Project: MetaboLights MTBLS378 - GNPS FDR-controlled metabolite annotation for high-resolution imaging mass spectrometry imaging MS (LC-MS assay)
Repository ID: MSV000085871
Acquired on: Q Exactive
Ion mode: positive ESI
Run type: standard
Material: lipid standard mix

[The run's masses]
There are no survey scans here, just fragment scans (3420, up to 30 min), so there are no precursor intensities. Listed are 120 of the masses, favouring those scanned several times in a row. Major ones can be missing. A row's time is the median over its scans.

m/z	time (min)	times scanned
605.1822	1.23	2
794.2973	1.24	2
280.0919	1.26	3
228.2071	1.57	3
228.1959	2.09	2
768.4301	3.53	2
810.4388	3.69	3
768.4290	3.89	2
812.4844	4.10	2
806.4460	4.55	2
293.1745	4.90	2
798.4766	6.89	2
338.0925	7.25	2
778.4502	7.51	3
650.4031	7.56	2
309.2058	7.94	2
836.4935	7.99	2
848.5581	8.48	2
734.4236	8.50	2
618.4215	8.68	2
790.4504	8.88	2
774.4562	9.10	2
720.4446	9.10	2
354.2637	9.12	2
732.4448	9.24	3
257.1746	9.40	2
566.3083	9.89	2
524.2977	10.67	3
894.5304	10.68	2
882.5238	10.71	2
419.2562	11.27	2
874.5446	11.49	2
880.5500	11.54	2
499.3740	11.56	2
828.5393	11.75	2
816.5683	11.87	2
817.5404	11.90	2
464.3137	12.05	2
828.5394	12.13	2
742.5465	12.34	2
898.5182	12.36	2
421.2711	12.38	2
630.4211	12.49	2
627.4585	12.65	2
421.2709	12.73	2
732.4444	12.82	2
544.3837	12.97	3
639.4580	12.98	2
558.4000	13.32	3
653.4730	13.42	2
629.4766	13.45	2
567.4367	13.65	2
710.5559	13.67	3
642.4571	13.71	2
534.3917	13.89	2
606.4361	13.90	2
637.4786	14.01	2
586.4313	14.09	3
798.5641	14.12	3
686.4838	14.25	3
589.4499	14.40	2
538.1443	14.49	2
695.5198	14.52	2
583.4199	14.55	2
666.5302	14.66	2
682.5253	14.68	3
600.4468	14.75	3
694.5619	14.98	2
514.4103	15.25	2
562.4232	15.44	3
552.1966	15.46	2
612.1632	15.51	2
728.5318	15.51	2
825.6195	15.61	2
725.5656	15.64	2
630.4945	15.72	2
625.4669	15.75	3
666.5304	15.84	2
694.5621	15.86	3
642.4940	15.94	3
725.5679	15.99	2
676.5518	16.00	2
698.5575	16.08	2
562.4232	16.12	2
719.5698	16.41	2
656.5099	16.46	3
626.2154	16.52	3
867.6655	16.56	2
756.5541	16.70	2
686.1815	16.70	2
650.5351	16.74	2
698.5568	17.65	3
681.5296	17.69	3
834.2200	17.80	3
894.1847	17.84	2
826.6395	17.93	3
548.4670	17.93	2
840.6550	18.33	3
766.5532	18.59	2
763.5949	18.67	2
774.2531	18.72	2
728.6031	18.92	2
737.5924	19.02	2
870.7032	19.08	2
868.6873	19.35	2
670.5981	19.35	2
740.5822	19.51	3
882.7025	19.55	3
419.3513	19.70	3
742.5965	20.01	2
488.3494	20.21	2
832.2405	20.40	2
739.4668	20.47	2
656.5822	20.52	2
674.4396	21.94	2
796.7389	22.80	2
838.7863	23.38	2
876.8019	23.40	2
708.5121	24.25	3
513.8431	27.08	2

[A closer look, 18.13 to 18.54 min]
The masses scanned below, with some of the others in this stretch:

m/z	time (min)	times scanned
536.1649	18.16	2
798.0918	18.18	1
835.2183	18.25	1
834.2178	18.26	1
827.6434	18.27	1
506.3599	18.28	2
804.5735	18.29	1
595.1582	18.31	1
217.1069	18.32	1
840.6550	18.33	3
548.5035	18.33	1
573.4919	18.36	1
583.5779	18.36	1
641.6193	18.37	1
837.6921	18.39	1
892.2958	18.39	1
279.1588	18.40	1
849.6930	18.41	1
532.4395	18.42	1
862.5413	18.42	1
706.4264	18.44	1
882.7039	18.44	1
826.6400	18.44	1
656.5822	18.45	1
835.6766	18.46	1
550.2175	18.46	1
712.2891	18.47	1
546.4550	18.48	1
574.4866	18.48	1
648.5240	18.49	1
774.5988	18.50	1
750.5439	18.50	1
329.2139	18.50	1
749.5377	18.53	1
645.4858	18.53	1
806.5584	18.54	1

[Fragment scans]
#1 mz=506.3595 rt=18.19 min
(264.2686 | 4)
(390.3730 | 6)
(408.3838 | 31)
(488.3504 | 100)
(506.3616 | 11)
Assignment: C26H53NO6P+; most likely C26H52NO6P as [M+H]+. No structure assigned. Likely class: Sphingolipids.
Peak assignments: m/z 264.2686 C18H34N+; m/z 408.3838 C26H50NO2+ (H3PO4 lost); m/z 488.3504 C26H51NO5P+ (H2O lost); m/z 506.3616 C26H53NO6P+ (precursor)

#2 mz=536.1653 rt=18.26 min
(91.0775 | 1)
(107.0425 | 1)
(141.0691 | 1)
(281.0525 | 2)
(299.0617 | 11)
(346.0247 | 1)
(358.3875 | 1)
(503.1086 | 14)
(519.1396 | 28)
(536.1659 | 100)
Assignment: Likely siloxane background ion. This scan alone may not settle the call.

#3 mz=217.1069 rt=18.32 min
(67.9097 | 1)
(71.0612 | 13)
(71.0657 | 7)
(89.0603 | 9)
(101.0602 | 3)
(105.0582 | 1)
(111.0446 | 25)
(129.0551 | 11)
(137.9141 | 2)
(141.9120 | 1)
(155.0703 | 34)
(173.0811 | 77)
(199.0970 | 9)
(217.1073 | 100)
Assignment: Best ion formula, uncertain: C10H17O5+. This scan alone may not settle the call.
Peak assignments: m/z 89.0603 C4H9O2+; m/z 111.0446 C6H7O2+; m/z 129.0551 C6H9O3+ (C4H8O2 lost); m/z 155.0703 C8H11O3+ (C2H6O2 lost); m/z 173.0811 C8H13O4+ (C2H4O lost); m/z 199.0970 C10H15O4+ (H2O lost); m/z 217.1073 C10H17O5+ (precursor)
Structure candidates for C10H16O5 [M+H]+, most likely first: Lactone G (AA-DEG), O=C1CCCCC(=O)OCCOCCO1: 45%; not listed: 55%

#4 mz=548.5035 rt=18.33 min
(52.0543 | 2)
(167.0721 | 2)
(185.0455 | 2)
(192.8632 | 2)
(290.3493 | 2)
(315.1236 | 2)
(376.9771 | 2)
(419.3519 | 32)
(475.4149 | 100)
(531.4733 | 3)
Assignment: [M+NH4]+ of C35H62O3; probably Irganox 1076, CCCCCCCCCCCCCCCCCCOC(=O)CCc1cc(C(C)(C)C)c(O)c(C(C)(C)C)c1 or a near isomer.
Peak assignments: m/z 419.3519 C27H47O3+; m/z 475.4149 C31H55O3+ (C4H11N lost)

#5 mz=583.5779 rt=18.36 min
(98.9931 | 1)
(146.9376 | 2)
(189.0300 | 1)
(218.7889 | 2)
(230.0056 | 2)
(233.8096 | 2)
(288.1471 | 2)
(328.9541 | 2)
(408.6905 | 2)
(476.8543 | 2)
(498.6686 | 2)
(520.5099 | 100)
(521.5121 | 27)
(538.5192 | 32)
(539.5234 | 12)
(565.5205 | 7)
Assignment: Likely inorganic or metal-containing ion.

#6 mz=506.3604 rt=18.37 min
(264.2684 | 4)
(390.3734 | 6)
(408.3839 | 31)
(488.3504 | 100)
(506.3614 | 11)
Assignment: C26H53NO6P+; most likely C26H52NO6P as [M+H]+. No structure assigned.
Peak assignments: m/z 264.2684 C18H34N+; m/z 408.3839 C26H50NO2+ (H3PO4 lost); m/z 488.3504 C26H51NO5P+ (H2O lost); m/z 506.3614 C26H53NO6P+ (precursor)

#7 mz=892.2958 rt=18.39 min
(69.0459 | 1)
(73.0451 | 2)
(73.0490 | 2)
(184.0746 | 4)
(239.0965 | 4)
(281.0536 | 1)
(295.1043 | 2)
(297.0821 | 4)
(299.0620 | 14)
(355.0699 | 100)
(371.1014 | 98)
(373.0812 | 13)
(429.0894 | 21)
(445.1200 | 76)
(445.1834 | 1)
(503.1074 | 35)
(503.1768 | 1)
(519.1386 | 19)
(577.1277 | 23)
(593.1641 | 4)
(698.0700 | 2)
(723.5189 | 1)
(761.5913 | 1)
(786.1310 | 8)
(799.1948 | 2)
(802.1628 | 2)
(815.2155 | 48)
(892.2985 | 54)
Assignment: Likely siloxane background ion.

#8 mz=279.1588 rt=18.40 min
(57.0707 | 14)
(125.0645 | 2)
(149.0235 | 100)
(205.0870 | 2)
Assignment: Best ion formula, uncertain: C16H23O4+.
Peak assignments: m/z 57.0707 C4H9+; m/z 149.0235 C8H5O3+

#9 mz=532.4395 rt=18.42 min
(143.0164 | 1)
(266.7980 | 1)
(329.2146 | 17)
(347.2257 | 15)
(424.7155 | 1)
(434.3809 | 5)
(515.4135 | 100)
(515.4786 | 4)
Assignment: Formula candidates: C30H62NO4S+ 0.16.

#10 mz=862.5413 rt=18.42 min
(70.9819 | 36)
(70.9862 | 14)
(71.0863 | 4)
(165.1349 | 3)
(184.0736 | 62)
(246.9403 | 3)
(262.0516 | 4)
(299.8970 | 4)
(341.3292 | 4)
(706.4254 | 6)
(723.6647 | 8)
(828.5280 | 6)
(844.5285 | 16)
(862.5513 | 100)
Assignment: Precursor loses H2O to 844.5285. Low-mass fragments fit 71.0863 C5H11+.

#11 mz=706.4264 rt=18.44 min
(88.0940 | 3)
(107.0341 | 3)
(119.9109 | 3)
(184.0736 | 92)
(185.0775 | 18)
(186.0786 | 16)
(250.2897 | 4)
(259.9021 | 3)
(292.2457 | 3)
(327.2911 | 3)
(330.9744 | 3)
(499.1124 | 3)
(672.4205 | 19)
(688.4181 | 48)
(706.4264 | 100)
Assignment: Formula candidates: C35H61N3NaO10+ 0.33.

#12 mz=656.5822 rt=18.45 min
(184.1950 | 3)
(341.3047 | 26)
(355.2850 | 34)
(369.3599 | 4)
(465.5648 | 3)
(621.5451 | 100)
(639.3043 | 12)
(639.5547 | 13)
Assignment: Best ion formula, uncertain: C39H78NO6+.
Peak assignments: m/z 341.3047 C21H41O3+; m/z 355.2850 C21H39O4+; m/z 621.5451 C39H73O5+ (H2O + NH3 lost); m/z 639.5547 C39H75O6+ (NH3 lost)

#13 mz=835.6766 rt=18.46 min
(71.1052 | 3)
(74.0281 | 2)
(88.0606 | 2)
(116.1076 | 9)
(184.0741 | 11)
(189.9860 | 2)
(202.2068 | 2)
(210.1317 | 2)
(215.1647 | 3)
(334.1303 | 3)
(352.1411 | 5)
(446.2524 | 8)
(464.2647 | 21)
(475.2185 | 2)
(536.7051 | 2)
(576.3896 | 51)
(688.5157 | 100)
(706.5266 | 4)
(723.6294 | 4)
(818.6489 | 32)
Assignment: Precursor loses NH3 to 818.6489. Low-mass fragments fit 116.1076 C6H14NO+.

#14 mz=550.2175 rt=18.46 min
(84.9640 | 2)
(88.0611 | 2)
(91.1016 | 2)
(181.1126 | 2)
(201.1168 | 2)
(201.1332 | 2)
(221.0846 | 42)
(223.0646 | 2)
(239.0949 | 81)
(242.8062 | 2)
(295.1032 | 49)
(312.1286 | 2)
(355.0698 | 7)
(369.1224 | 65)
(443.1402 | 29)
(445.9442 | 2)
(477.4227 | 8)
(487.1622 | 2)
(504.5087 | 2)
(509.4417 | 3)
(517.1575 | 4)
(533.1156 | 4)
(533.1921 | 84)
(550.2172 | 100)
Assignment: Likely siloxane background ion. This scan alone may not settle the call.

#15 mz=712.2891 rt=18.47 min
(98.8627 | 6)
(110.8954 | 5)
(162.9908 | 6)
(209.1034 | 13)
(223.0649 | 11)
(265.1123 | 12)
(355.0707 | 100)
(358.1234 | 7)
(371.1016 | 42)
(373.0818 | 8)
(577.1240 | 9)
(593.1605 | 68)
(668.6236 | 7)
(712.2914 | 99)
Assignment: Likely siloxane background ion. This scan alone may not settle the call.

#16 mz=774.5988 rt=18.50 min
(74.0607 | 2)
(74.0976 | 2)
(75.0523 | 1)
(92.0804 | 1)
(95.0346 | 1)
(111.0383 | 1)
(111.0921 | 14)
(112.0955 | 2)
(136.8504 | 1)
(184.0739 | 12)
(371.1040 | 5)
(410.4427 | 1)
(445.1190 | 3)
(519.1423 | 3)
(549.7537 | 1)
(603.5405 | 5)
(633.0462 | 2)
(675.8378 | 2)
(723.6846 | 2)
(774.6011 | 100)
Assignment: Low-mass fragments fit 111.0921 C6H11N2+, 74.0607 C3H8NO+.

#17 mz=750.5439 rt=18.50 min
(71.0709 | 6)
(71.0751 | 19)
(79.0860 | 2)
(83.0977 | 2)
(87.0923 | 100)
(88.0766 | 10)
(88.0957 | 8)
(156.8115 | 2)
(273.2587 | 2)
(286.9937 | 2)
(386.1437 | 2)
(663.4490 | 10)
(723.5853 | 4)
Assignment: Best ion formula, uncertain: C43H77NO7P+. This scan alone may not settle the call. Some main peaks are unassigned, so the spectrum may be mixed.

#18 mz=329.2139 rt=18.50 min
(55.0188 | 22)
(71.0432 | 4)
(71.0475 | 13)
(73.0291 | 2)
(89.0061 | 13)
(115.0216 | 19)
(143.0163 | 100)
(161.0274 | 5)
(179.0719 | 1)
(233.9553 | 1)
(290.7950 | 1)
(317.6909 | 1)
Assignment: Best ion formula, uncertain: C18H33O3S+.
Peak assignments: m/z 55.0188 C3H3O+; m/z 89.0061 C3H5OS+; m/z 115.0216 C5H7OS+; m/z 143.0163 C6H7O2S+; m/z 161.0274 C6H9O3S+
Structure candidates for C18H32O3S [M+H]+, most likely first: C=CC(=O)SCCC(=O)OCCCCCCCCCCCC (in silico): 14%; not listed: 86%

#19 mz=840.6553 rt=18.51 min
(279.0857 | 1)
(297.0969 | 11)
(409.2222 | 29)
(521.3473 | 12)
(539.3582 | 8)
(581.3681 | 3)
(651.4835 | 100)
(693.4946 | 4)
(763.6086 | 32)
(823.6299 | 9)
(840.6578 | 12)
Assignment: Best ion formula, uncertain: C48H90NO10+. This scan alone may not settle the call.
Peak assignments: m/z 297.0969 C14H17O7+; m/z 409.2222 C22H33O7+; m/z 539.3582 C30H51O8+; m/z 651.4835 C38H67O8+; m/z 763.6086 C46H83O8+ (C2H7NO2 lost); m/z 823.6299 C48H87O10+ (NH3 lost); m/z 840.6578 C48H90NO10+ (precursor)

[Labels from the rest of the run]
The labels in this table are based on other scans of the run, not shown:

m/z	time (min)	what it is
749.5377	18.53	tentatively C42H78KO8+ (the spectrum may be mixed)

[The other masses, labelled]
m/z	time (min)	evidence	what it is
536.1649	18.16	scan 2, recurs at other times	probably a siloxane background ion (perhaps background, or a peak's tail)
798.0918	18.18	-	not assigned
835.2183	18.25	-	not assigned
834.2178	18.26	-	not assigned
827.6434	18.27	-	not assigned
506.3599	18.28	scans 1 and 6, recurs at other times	probably C26H52NO6P [M+H]+ (perhaps background, or a peak's tail)
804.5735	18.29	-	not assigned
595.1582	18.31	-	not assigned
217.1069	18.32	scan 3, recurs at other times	tentatively C10H17O5+ (perhaps background, or a peak's tail)
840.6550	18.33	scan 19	tentatively C48H90NO10+
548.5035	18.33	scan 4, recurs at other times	likely Irganox 1076 or an isomer, C35H62O3 [M+NH4]+, usually a lab contaminant (perhaps background, or a peak's tail)
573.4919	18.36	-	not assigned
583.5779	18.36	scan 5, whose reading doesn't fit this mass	not assigned
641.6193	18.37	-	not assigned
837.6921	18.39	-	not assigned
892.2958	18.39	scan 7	probably a siloxane background ion
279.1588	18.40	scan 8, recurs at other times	tentatively C16H23O4+ (perhaps background, or a peak's tail)
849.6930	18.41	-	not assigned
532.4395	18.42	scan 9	not assigned
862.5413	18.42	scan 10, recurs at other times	not assigned (perhaps background, or a peak's tail)
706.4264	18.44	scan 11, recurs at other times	not assigned (perhaps background, or a peak's tail)
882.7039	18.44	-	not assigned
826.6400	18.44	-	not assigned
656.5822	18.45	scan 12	tentatively C39H78NO6+
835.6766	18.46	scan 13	not assigned
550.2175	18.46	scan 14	probably a siloxane background ion
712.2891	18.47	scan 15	probably a siloxane background ion
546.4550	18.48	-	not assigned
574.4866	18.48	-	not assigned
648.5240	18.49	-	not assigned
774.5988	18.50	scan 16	not assigned
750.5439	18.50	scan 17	tentatively C43H77NO7P+ (the spectrum may be mixed)
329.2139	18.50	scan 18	tentatively C18H33O3S+
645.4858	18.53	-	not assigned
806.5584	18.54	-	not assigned